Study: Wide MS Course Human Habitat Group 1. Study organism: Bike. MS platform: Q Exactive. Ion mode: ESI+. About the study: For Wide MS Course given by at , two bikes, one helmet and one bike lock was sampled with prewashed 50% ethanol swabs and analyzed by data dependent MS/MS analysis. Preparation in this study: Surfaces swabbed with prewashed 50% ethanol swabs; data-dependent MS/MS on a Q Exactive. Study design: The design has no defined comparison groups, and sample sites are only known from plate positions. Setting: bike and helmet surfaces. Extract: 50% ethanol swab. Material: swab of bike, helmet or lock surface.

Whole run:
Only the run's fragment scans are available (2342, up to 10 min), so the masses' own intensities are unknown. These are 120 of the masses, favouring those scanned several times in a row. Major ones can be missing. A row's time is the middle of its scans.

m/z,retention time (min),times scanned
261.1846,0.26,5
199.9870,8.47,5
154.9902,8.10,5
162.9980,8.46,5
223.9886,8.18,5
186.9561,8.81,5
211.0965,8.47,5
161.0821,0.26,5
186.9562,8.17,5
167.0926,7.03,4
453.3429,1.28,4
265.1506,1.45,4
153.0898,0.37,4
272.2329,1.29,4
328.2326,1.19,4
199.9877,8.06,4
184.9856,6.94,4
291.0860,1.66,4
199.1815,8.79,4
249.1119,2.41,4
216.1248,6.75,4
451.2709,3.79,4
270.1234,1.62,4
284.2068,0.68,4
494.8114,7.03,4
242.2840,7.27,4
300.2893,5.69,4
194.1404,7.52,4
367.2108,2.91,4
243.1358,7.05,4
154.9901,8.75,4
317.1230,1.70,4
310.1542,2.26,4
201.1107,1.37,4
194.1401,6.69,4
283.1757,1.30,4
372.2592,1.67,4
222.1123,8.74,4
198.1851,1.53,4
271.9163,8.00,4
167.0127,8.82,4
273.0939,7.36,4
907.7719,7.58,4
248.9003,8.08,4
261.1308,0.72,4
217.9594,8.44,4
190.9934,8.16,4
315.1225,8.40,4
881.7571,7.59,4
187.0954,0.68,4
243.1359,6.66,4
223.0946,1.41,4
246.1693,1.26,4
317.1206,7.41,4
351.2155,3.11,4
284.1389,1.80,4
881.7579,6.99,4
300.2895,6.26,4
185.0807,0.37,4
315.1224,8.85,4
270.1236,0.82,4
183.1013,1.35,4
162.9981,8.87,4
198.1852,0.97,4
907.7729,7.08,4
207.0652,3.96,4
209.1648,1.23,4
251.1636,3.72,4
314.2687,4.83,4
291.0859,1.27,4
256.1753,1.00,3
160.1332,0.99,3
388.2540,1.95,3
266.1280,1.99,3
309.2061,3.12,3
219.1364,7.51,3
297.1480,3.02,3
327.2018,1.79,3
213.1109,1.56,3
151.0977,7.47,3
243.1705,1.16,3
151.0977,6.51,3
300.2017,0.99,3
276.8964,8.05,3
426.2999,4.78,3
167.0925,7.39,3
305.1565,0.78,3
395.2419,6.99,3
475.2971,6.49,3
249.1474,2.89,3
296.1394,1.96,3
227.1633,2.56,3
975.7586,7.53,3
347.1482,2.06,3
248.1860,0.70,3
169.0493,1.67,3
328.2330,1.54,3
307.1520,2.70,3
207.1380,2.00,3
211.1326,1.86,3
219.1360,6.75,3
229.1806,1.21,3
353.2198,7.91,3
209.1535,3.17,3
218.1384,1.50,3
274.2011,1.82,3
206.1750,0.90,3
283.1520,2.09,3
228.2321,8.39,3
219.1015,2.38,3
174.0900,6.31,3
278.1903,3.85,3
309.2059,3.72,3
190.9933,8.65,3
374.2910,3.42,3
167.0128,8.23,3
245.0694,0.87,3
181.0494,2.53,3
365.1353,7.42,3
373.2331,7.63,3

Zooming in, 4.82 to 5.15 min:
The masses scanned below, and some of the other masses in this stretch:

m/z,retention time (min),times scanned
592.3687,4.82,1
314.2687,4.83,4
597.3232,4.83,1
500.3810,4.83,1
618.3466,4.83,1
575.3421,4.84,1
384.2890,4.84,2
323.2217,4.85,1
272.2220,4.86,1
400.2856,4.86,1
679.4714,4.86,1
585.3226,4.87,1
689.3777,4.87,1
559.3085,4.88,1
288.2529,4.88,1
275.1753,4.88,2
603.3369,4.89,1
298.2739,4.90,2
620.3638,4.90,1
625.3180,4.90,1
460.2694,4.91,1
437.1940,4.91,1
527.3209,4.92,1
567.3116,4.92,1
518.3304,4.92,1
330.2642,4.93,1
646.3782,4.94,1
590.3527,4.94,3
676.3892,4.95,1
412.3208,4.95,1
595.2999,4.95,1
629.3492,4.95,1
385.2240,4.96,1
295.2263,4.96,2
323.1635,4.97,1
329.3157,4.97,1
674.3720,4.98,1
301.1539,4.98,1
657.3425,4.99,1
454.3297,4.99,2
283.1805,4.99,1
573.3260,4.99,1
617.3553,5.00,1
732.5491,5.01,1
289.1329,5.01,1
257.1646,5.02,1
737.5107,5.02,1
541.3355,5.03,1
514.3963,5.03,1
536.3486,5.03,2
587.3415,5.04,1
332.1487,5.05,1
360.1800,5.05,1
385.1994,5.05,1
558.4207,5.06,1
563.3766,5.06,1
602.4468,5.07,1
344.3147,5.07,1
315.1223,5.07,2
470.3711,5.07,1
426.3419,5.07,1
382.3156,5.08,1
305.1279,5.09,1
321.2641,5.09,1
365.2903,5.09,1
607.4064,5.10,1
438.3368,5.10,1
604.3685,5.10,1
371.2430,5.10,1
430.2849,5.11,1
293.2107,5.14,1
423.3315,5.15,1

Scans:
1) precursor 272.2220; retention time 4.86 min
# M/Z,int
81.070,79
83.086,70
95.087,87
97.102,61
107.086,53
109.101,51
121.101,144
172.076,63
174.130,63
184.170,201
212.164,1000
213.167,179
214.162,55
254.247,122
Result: The ion is C15H30NO3+. (p = 0.99).
Peaks: 81.070 C6H9+ | 83.086 C6H11+ | 97.102 C7H13+ | 107.086 C8H11+ | 109.101 C8H13+ | 184.170 C11H22NO+ | 212.164 C12H22NO2+

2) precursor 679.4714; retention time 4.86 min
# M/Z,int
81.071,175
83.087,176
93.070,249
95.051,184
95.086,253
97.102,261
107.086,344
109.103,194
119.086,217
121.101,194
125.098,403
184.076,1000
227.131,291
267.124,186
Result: Fragments with one fitting formula: 119.086 C9H11+, 107.086 C8H11+, 97.102 C7H13+, 95.086 C7H11+, 93.070 C7H9+.

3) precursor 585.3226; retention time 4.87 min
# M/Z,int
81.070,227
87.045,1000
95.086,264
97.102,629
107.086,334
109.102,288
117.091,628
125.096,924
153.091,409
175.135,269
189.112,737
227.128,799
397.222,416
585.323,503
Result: Fragments with one fitting formula: 125.096 C8H13O+, 117.091 C6H13O2+, 109.102 C8H13+, 107.086 C8H11+, 97.102 C7H13+, 95.086 C7H11+, 87.045 C4H7O2+, 81.070 C6H9+.

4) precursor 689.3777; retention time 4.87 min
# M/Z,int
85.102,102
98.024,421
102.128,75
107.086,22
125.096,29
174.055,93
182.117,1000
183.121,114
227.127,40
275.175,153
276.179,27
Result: Fragments with one fitting formula: 102.128 C6H16N+, 98.024 C4H4NO2+, 85.102 C6H13+.

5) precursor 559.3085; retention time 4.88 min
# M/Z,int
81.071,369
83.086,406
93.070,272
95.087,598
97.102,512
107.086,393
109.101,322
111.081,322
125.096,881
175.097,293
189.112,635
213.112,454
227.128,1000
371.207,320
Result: Tentative formulas, best first: C26H48NaO11+, score 0.09. Fragments with one fitting formula: 125.096 C8H13O+, 111.081 C7H11O+, 109.101 C8H13+, 107.086 C8H11+, 97.102 C7H13+, 93.070 C7H9+, 83.086 C6H11+, 81.071 C6H9+.

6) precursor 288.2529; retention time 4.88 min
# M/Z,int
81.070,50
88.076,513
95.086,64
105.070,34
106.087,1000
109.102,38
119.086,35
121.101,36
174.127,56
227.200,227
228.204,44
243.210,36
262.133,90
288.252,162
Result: C16H33NO3, [M+H]+: Lauryl diethanolamide or an isomer (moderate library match). CCCCCCCCCCCC(=O)N(CCO)CCO Chain isomers are possible.
Peaks: 81.070 C6H9+ | 88.076 C4H10NO+ | 95.086 C7H11+ | 106.087 C4H12NO2+ | 109.102 C8H13+ | 227.200 C14H27O2+ | 288.252 C16H34NO3+ (precursor)

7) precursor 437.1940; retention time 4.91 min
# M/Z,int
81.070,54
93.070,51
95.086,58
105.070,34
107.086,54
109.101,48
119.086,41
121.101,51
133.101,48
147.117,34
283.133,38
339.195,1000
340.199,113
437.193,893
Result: Tentative composition C21H34KO7+. This scan alone may not settle the call.

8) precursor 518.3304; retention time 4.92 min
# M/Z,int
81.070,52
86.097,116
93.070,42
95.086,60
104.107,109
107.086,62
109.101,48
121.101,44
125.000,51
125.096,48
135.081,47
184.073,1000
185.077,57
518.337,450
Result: Fragments with one fitting formula: 107.086 C8H11+, 104.107 C5H14NO+, 95.086 C7H11+, 86.097 C5H12N+, 81.070 C6H9+.

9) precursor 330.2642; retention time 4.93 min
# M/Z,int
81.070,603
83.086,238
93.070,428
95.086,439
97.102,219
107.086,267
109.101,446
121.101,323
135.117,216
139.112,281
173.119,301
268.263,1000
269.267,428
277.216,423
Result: The ion is C18H36NO4+. (p = 1.00).
Peaks: 81.070 C6H9+ | 83.086 C6H11+ | 93.070 C7H9+ | 95.086 C7H11+ | 97.102 C7H13+ | 107.086 C8H11+ | 109.101 C8H13+ | 135.117 C10H15+ | 139.112 C9H15O+ | 173.119 C12H15N+• | 268.263 C17H34NO+ | 277.216 C18H29O2+

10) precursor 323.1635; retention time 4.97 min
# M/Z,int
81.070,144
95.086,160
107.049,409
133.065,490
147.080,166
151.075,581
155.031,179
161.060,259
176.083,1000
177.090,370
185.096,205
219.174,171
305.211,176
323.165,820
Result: Precursor ion composition C21H23O3+; no structure assigned.
Peaks: 81.070 C6H9+ | 95.086 C7H11+ | 107.049 C7H7O+ | 133.065 C9H9O+ | 147.080 C10H11O+ | 151.075 C9H11O2+ | 161.060 C10H9O2+ | 176.083 C11H12O2+• | 177.090 C11H13O2+ | 185.096 C13H13O+ | 323.165 C21H23O3+ (precursor)

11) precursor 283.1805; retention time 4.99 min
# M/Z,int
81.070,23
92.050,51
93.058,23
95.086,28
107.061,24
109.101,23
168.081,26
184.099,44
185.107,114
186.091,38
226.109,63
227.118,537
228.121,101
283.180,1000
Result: Ion C18H23N2O+, likely [M+H]+ of C18H22N2O; structure open. (p = 0.96).
Peaks: 81.070 C6H9+ | 92.050 C6H6N+ | 95.086 C7H11+ | 107.061 C6H7N2+ | 109.101 C8H13+ | 168.081 C12H10N+ | 185.107 C12H13N2+ | 186.091 C12H12NO+ | 226.109 C14H14N2O+• | 227.118 C14H15N2O+ | 283.180 C18H23N2O+ (precursor)

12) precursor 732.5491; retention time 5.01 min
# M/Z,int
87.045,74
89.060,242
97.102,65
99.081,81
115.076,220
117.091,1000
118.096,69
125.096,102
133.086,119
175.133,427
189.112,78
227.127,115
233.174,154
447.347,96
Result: [M+NH4]+ of C36H74O13; best candidate, uncertain: PPG (12), CC(O)COC(C)COC(C)COC(C)COC(C)COC(C)COC(C)COC(C)COC(C)COC(C)COC(C)COC(C)CO. (p = 0.69). Class: Organooxygen compounds.
Peaks: 87.045 C4H7O2+ | 89.060 C4H9O2+ | 97.102 C7H13+ | 99.081 C6H11O+ | 115.076 C6H11O2+ | 117.091 C6H13O2+ | 125.096 C8H13O+ | 133.086 C6H13O3+ | 175.133 C9H19O3+ | 189.112 C9H17O4+ | 227.127 C12H19O4+ | 233.174 C12H25O4+
Structure candidates for C36H74O13 [M+NH4]+, most likely first: PPG (12), CC(O)COC(C)COC(C)COC(C)COC(C)COC(C)COC(C)COC(C)COC(C)COC(C)COC(C)COC(C)CO: 69% | OCCCOCCCOCCCOCCCOCCCOCCCOCCCOCCCOCCCOCCCOCCCOCCCO: 5% | something else: 26%

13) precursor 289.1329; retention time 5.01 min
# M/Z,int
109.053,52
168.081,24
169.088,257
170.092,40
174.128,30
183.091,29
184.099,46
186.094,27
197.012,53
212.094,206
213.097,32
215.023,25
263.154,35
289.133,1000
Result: Ion C19H17N2O+, likely [M+H]+ of C19H16N2O; structure open. (p = 0.79).
Peaks: 109.053 C6H7NO+• | 168.081 C12H10N+ | 169.088 C12H11N+• | 183.091 C12H11N2+ | 184.099 C12H12N2+• | 212.094 C13H12N2O+• | 289.133 C19H17N2O+ (precursor)
Structure candidates for C19H16N2O [M+H]+, most likely first: 4-(4-anilinoanilino)benzaldehyde, O=Cc1ccc(Nc2ccc(Nc3ccccc3)cc2)cc1: 9% | 4-[(4-anilinophenyl)iminomethyl]phenol, Oc1ccc(C=Nc2ccc(Nc3ccccc3)cc2)cc1: 4% | something else: 87%

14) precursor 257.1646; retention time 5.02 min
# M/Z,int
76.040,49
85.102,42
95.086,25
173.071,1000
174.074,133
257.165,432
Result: Tentative composition C16H21N2O+. (p = 0.75).
Peaks: 85.102 C6H13+ | 173.071 C10H9N2O+ | 257.165 C16H21N2O+ (precursor)

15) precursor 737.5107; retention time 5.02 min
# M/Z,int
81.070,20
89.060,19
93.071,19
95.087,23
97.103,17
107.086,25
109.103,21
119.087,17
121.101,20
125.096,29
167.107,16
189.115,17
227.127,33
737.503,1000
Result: Fragments with one fitting formula: 125.096 C8H13O+, 107.086 C8H11+, 89.060 C4H9O2+, 81.070 C6H9+. Possible markers: 89.060 (polyethylene glycol unit).

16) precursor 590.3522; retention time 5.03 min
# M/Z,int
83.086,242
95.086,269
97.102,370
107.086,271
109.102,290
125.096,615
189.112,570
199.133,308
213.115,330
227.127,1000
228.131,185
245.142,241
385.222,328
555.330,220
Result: Tentative composition C29H52NO11+. This scan alone may not settle the call. (p = 0.87).
Peaks: 83.086 C6H11+ | 95.086 C7H11+ | 97.102 C7H13+ | 107.086 C8H11+ | 109.102 C8H13+ | 125.096 C8H13O+ | 189.112 C9H17O4+ | 199.133 C11H19O3+ | 213.115 C14H15NO+• | 227.127 C12H19O4+ | 245.142 C15H19NO2+• | 385.222 C20H33O7+

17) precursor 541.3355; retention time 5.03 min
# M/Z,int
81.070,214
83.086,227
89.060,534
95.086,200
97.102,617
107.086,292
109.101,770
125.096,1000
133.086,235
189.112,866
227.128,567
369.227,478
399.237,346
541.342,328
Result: Tentative composition C27H50NaO9+. This spectrum alone may not be enough to confirm it. (p = 0.60).
Peaks: 81.070 C6H9+ | 83.086 C6H11+ | 89.060 C4H9O2+ | 95.086 C7H11+ | 97.102 C7H13+ | 107.086 C8H11+ | 109.101 C8H13+ | 125.096 C8H13O+ | 133.086 C6H13O3+ | 189.112 C9H17O4+ | 227.128 C12H19O4+ | 369.227 C20H33O6+ | 399.237 C21H35O7+
Structure candidates for C27H50O9 [M+Na]+, most likely first: CCCCCCCCC(CC(=O)O)OC(=O)CC(CCCCCCC)OC1OC(C)C(O)C(O)C1O (in silico): 8% | CCCCCCCC(CC(=O)OC)OC(=O)CC(CCCCCCC)OC1OC(C)C(O)C(O)C1O (in silico): 3% | something else: 89%

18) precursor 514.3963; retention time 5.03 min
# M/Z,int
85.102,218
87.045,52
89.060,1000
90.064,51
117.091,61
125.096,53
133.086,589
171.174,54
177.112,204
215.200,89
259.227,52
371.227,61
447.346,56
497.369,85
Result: [M+NH4]+ of C25H52O9; best candidate, uncertain: CCCCCCCCCOCCOCCOCCOCCOCCOCCOCCOCCO. (p = 0.62). Class: Organooxygen compounds.
Peaks: 85.102 C6H13+ | 87.045 C4H7O2+ | 89.060 C4H9O2+ | 117.091 C6H13O2+ | 125.096 C8H13O+ | 133.086 C6H13O3+ | 171.174 C11H23O+ | 177.112 C8H17O4+ | 215.200 C13H27O2+ | 259.227 C15H31O3+ | 371.227 C16H35O9+ | 497.369 C25H53O9+
Structure candidates for C25H52O9 [M+NH4]+, most likely first: CCCCCCCCCOCCOCCOCCOCCOCCOCCOCCOCCO: 62% | something else: 38%

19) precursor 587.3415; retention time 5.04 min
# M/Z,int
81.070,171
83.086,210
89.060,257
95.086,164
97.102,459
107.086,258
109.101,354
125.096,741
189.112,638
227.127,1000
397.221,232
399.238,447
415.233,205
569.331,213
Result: Tentative composition C30H51O11+.
Peaks: 81.070 C6H9+ | 83.086 C6H11+ | 89.060 C4H9O2+ | 95.086 C7H11+ | 97.102 C7H13+ | 107.086 C8H11+ | 109.101 C8H13+ | 125.096 C8H13O+ | 189.112 C9H17O4+ | 227.127 C12H19O4+ | 397.221 C21H33O7+ | 399.238 C21H35O7+ | 415.233 C21H35O8+ | 569.331 C30H49O10+

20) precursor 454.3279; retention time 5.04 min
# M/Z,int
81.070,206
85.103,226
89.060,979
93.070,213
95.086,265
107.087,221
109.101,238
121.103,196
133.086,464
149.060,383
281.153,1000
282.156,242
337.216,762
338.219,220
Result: Tentative formulas, best first: C22H49NO6P+, score 0.19. Fragments with one fitting formula: 133.086 C6H13O3+, 109.101 C8H13+, 95.086 C7H11+, 93.070 C7H9+, 89.060 C4H9O2+, 81.070 C6H9+. Possible markers: 133.086 (polyethylene glycol unit), 89.060 (polyethylene glycol unit).

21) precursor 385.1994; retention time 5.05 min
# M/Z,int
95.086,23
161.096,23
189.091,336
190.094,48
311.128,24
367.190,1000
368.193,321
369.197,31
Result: Ion C21H30NaO5+, likely [M+Na]+ of C21H30O5; structure open.

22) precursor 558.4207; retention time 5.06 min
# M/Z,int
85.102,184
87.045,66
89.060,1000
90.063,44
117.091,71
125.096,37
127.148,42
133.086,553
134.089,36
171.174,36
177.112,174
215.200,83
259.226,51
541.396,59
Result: [M+NH4]+ of C27H56O10; best candidate, uncertain: CCCCCCCCCOCCOCCOCCOCCOCCOCCOCCOCCOCCO. (p = 0.69). Class: Organooxygen compounds.
Peaks: 85.102 C6H13+ | 87.045 C4H7O2+ | 89.060 C4H9O2+ | 117.091 C6H13O2+ | 127.148 C9H19+ | 133.086 C6H13O3+ | 177.112 C8H17O4+ | 215.200 C13H27O2+ | 259.226 C15H31O3+ | 541.396 C27H57O10+
Structure candidates for C27H56O10 [M+NH4]+, most likely first: CCCCCCCCCOCCOCCOCCOCCOCCOCCOCCOCCOCCO: 69% | something else: 31%

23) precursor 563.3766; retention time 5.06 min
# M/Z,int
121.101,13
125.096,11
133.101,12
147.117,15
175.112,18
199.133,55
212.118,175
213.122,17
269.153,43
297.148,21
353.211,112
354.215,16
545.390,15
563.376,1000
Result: Comes out with scan 22, and together they fit one molecule, C27H56O10, as [M+NH4]+ there and [M+Na]+ here. [M+Na]+ of C27H56O10; best candidate, uncertain: CCCCCCCCCOCCOCCOCCOCCOCCOCCOCCOCCOCCO. (p = 0.64). Class: Organooxygen compounds. This ion alone may not settle the call.
Peaks: 125.096 C8H13O+ | 133.101 C10H13+ | 147.117 C11H15+ | 175.112 C12H15O+ | 199.133 C11H19O3+ | 269.153 C18H21O2+ | 563.376 C27H56NaO10+ (precursor)

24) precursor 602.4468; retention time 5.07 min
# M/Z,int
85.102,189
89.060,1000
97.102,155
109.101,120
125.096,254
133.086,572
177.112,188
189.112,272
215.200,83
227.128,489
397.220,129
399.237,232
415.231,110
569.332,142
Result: Tentative composition C29H64NO11+. (p = 0.63).
Peaks: 85.102 C6H13+ | 89.060 C4H9O2+ | 97.102 C7H13+ | 109.101 C8H13+ | 125.096 C8H13O+ | 133.086 C6H13O3+ | 177.112 C8H17O4+ | 189.112 C9H17O4+ | 215.200 C13H27O2+ | 227.128 C12H19O4+
Structure candidates for C29H60O11 [M+NH4]+, most likely first: CCCCCCCCCOCCOCCOCCOCCOCCOCCOCCOCCOCCOCCO: 38% | something else: 62%

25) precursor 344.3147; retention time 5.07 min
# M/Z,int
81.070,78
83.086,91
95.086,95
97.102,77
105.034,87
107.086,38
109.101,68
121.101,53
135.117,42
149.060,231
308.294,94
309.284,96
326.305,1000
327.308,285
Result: The ion is C20H42NO3+. (p = 0.99).
Peaks: 81.070 C6H9+ | 83.086 C6H11+ | 95.086 C7H11+ | 97.102 C7H13+ | 109.101 C8H13+ | 135.117 C10H15+ | 308.294 C20H38NO+ | 326.305 C20H40NO2+

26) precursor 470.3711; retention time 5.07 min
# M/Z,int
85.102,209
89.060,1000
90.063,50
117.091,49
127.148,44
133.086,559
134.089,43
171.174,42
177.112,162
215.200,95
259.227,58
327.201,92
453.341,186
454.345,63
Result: [M+NH4]+ of C23H48O8; best candidate, uncertain: CCCCCCCCCOCCOCCOCCOCCOCCOCCOCCO. (p = 0.61). Class: Organooxygen compounds.
Peaks: 85.102 C6H13+ | 89.060 C4H9O2+ | 117.091 C6H13O2+ | 127.148 C9H19+ | 133.086 C6H13O3+ | 171.174 C11H23O+ | 177.112 C8H17O4+ | 215.200 C13H27O2+ | 327.201 C14H31O8+ | 453.341 C23H49O8+
Structure candidates for C23H48O8 [M+NH4]+, most likely first: CCCCCCCCCOCCOCCOCCOCCOCCOCCOCCO: 61% | something else: 39%

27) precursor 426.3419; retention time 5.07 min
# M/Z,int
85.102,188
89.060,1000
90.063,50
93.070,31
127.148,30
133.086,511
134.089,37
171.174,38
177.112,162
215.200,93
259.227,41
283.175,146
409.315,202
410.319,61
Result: Ion C21H48NO7+, likely [M+NH4]+ of C21H44O7; structure open. (p = 0.99). Class: Organooxygen compounds.
Peaks: 85.102 C6H13+ | 89.060 C4H9O2+ | 133.086 C6H13O3+ | 177.112 C8H17O4+ | 215.200 C13H27O2+ | 283.175 C12H27O7+ | 409.315 C21H45O7+
Structure candidates for C21H44O7 [M+NH4]+, most likely first: CCCCCCCCCOCCOCCOCCOCCOCCOCCO: 49% | something else: 51%

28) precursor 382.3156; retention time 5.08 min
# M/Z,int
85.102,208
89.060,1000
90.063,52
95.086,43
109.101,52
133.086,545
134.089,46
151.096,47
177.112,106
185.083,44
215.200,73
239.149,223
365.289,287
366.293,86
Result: Ion C19H44NO6+, likely [M+NH4]+ of C19H40O6; structure open. (p = 0.97). Class: Organooxygen compounds.
Peaks: 85.102 C6H13+ | 89.060 C4H9O2+ | 95.086 C7H11+ | 109.101 C8H13+ | 133.086 C6H13O3+ | 151.096 C6H15O4+ | 177.112 C8H17O4+ | 239.149 C10H23O6+ | 365.289 C19H41O6+

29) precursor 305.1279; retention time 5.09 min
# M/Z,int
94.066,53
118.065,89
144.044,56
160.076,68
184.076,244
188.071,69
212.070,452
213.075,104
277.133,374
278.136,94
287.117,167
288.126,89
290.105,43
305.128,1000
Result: Level 3: related to the [M+H]+ ion of DTPD-Q, Cc1ccccc1NC1=CC(=O)C(Nc2ccccc2C)=CC1=O, with -CH2 (-14.0157 Da). 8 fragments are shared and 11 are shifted. So [M+H]+ of C19H16N2O2. The formula is firmer than the structure.
Peaks: 94.066 C6H8N+ | 118.065 C8H8N+ | 144.044 C9H6NO+ | 160.076 C10H10NO+ | 184.076 C12H10NO+ | 188.071 C11H10NO2+ | 212.070 C13H10NO2+ | 277.133 C18H17N2O+ | 287.117 C19H15N2O+ | 288.126 C19H16N2O+• | 305.128 C19H17N2O2+ (precursor)

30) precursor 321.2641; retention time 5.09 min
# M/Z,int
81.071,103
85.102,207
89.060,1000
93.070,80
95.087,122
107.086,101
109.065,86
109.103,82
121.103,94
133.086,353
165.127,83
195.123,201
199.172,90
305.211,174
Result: Ion C17H37O5+, likely [M+H]+ of C17H36O5; structure open. (p = 0.96).
Peaks: 85.102 C6H13+ | 93.070 C7H9+ | 107.086 C8H11+ | 109.065 C7H9O+ | 165.127 C11H17O+ | 195.123 C8H19O5+
Structure candidates for C17H36O5 [M+H]+, most likely first: 2-[2-[2-(2-nonoxyethoxy)ethoxy]ethoxy]ethanol, CCCCCCCCCOCCOCCOCCOCCO: 19% | something else: 81%

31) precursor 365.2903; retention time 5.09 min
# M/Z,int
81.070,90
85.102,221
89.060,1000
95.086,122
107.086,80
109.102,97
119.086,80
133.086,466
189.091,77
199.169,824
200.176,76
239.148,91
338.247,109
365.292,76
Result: Comes out with scan 28, and together they fit one molecule, C19H40O6, as [M+NH4]+ there and [M+H]+ here. That would make the ion C19H41O6+.
Peaks: 81.070 C6H9+ | 85.102 C6H13+ | 89.060 C4H9O2+ | 95.086 C7H11+ | 107.086 C8H11+ | 109.102 C8H13+ | 119.086 C9H11+ | 133.086 C6H13O3+ | 199.169 C12H23O2+ | 239.148 C10H23O6+ | 365.292 C19H41O6+ (precursor)
Structure candidates for C19H40O6 [M+H]+, most likely first: 3,6,9,12,15-Pentaoxatetracosan-1-ol, CCCCCCCCCOCCOCCOCCOCCOCCO: 37% | CCCCCC(C)CCOCCOCCOCCOCCOCCO: 6% | something else: 57%

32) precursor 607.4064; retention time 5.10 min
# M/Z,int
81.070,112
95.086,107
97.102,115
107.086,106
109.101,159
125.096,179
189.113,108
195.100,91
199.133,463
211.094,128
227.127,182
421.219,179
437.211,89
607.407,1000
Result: Fragments with one fitting formula: 125.096 C8H13O+, 109.101 C8H13+, 107.086 C8H11+, 97.102 C7H13+, 95.086 C7H11+, 81.070 C6H9+.

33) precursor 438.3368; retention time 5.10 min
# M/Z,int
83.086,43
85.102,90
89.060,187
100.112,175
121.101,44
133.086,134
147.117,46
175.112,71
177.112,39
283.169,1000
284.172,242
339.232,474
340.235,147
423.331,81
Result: Fragments with one fitting formula: 133.086 C6H13O3+, 100.112 C6H14N+, 89.060 C4H9O2+, 85.102 C6H13+. Possible markers: 89.060 (polyethylene glycol unit).

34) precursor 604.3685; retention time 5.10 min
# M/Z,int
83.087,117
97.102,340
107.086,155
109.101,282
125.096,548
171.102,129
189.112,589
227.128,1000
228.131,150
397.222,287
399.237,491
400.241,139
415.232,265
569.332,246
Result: Tentative composition C30H54NO11+.
Peaks: 97.102 C7H13+ | 107.086 C8H11+ | 109.101 C8H13+ | 125.096 C8H13O+ | 171.102 C9H15O3+ | 189.112 C9H17O4+ | 227.128 C12H19O4+ | 397.222 C21H33O7+ | 399.237 C21H35O7+ | 415.232 C21H35O8+ | 569.332 C30H49O10+

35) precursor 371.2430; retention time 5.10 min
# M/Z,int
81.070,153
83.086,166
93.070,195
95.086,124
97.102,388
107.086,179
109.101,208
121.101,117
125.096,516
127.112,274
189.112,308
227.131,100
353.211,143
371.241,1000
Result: Ion C20H35O6+, likely [M+H]+ of C20H34O6; structure open. (p = 0.79).
Peaks: 81.070 C6H9+ | 83.086 C6H11+ | 93.070 C7H9+ | 95.086 C7H11+ | 97.102 C7H13+ | 107.086 C8H11+ | 109.101 C8H13+ | 125.096 C8H13O+ | 127.112 C8H15O+ | 189.112 C9H17O4+ | 371.241 C20H35O6+ (precursor)

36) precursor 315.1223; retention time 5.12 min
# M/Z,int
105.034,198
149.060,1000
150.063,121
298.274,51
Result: Likely Diethylene glycol dibenzoate, O=C(OCCOCCOC(=O)c1ccccc1)c1ccccc1 or a close isomer (C18H18O5, [M+H]+). (p = 0.89).
Peaks: 105.034 C7H5O+ | 149.060 C9H9O2+
Structure candidates for C18H18O5 [M+H]+, most likely first: Diethylene glycol dibenzoate, O=C(OCCOCCOC(=O)c1ccccc1)c1ccccc1: 42% | something else: 58%

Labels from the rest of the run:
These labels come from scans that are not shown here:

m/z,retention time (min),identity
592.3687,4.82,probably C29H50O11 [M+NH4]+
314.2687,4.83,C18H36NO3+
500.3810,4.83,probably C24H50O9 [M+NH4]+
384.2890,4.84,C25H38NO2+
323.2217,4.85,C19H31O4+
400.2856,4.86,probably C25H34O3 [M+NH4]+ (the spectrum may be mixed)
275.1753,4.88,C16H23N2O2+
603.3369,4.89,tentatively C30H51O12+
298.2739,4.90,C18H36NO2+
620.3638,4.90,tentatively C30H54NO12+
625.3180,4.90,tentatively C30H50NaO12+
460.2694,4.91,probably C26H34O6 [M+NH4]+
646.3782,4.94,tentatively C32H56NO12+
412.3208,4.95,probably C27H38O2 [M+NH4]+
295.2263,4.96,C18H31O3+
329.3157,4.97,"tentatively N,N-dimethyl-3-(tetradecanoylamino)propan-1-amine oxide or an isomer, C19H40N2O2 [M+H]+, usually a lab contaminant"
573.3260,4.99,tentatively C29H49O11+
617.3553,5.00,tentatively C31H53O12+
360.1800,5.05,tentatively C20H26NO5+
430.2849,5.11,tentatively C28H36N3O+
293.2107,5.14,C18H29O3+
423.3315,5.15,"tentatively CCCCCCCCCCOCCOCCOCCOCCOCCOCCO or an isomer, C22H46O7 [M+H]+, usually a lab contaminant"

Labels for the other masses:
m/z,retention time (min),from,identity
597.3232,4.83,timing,probably [M+Na]+ of the molecule that gives 592.3687 (C29H50O11)
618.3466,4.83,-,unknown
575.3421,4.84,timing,probably [M+H]+ of the molecule that gives 592.3687 (C29H50O11)
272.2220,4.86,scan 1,C15H30NO3+
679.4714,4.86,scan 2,unknown
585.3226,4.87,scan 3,unknown
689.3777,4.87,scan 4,unknown
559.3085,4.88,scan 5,unknown
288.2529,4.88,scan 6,"tentatively Lauryl diethanolamide or an isomer, C16H33NO3 [M+H]+, usually a lab contaminant"
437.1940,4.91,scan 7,tentatively C21H34KO7+
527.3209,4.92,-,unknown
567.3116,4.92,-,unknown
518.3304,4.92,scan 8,unknown
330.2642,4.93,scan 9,C18H36NO4+
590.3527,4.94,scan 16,tentatively C29H52NO11+
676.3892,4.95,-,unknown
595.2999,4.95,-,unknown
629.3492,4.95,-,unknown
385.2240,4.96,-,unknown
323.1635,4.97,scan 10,C21H23O3+
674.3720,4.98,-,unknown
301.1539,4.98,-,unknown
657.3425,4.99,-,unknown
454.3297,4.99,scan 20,unknown
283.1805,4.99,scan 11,probably C18H22N2O [M+H]+
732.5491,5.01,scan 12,"tentatively PPG (12), C36H74O13 [M+NH4]+, usually a lab contaminant"
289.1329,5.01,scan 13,probably C19H16N2O [M+H]+
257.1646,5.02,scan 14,tentatively C16H21N2O+
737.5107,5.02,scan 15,unknown
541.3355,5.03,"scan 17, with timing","tentatively C27H50NaO9+, though it may just be [M+2Na-H]+ of the molecule that gives 514.3963 (tentatively CCCCCCCCCOCCOCCOCCOCCOCCOCCOCCOCCO), usually a lab contaminant"
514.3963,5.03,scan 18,"tentatively CCCCCCCCCOCCOCCOCCOCCOCCOCCOCCOCCO, C25H52O9 [M+NH4]+, usually a lab contaminant"
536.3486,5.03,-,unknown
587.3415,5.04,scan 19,tentatively C30H51O11+
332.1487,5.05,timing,"probably [M+NH4]+ of the molecule that gives 315.1223 (likely Diethylene glycol dibenzoate or an isomer), usually a lab contaminant"
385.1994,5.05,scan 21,probably C21H30O5 [M+Na]+
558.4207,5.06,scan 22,"tentatively CCCCCCCCCOCCOCCOCCOCCOCCOCCOCCOCCOCCO, C27H56O10 [M+NH4]+, usually a lab contaminant"
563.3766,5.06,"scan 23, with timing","probably [M+Na]+ of the molecule that gives 558.4207 (tentatively CCCCCCCCCOCCOCCOCCOCCOCCOCCOCCOCCOCCO), usually a lab contaminant"
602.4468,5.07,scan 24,tentatively C29H64NO11+
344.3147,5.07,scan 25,C20H42NO3+
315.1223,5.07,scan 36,"likely Diethylene glycol dibenzoate or an isomer, C18H18O5 [M+H]+, usually a lab contaminant"
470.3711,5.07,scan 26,"tentatively CCCCCCCCCOCCOCCOCCOCCOCCOCCOCCO, C23H48O8 [M+NH4]+, usually a lab contaminant"
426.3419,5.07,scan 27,probably C21H44O7 [M+NH4]+
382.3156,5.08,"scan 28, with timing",probably [M+NH4]+ of the molecule that gives 365.2903 (C19H40O6)
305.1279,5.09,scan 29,probably C19H16N2O2 [M+H]+
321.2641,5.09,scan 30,probably C17H36O5 [M+H]+
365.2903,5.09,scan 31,probably C19H40O6 [M+H]+
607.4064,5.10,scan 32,unknown
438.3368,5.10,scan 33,unknown
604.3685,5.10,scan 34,tentatively C30H54NO11+
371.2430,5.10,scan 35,probably C20H34O6 [M+H]+

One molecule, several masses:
- At 4.82 min, 3 masses probably come from one molecule, C29H50O11: 592.3687 [M+NH4]+, 575.3421 [M+H]+ and 597.3232 [M+Na]+.
- At 5.06 min, 2 masses probably come from one molecule, tentatively CCCCCCCCCOCCOCCOCCOCCOCCOCCOCCOCCOCCO (C27H56O10), usually a lab contaminant: 558.4207 [M+NH4]+ and 563.3766 [M+Na]+.
- At 5.07 min, 2 masses probably come from one molecule, likely Diethylene glycol dibenzoate or an isomer (C18H18O5), usually a lab contaminant: 315.1223 [M+H]+ and 332.1487 [M+NH4]+.
- At 5.09 min, 2 masses probably come from one molecule, C19H40O6: 365.2903 [M+H]+ and 382.3156 [M+NH4]+.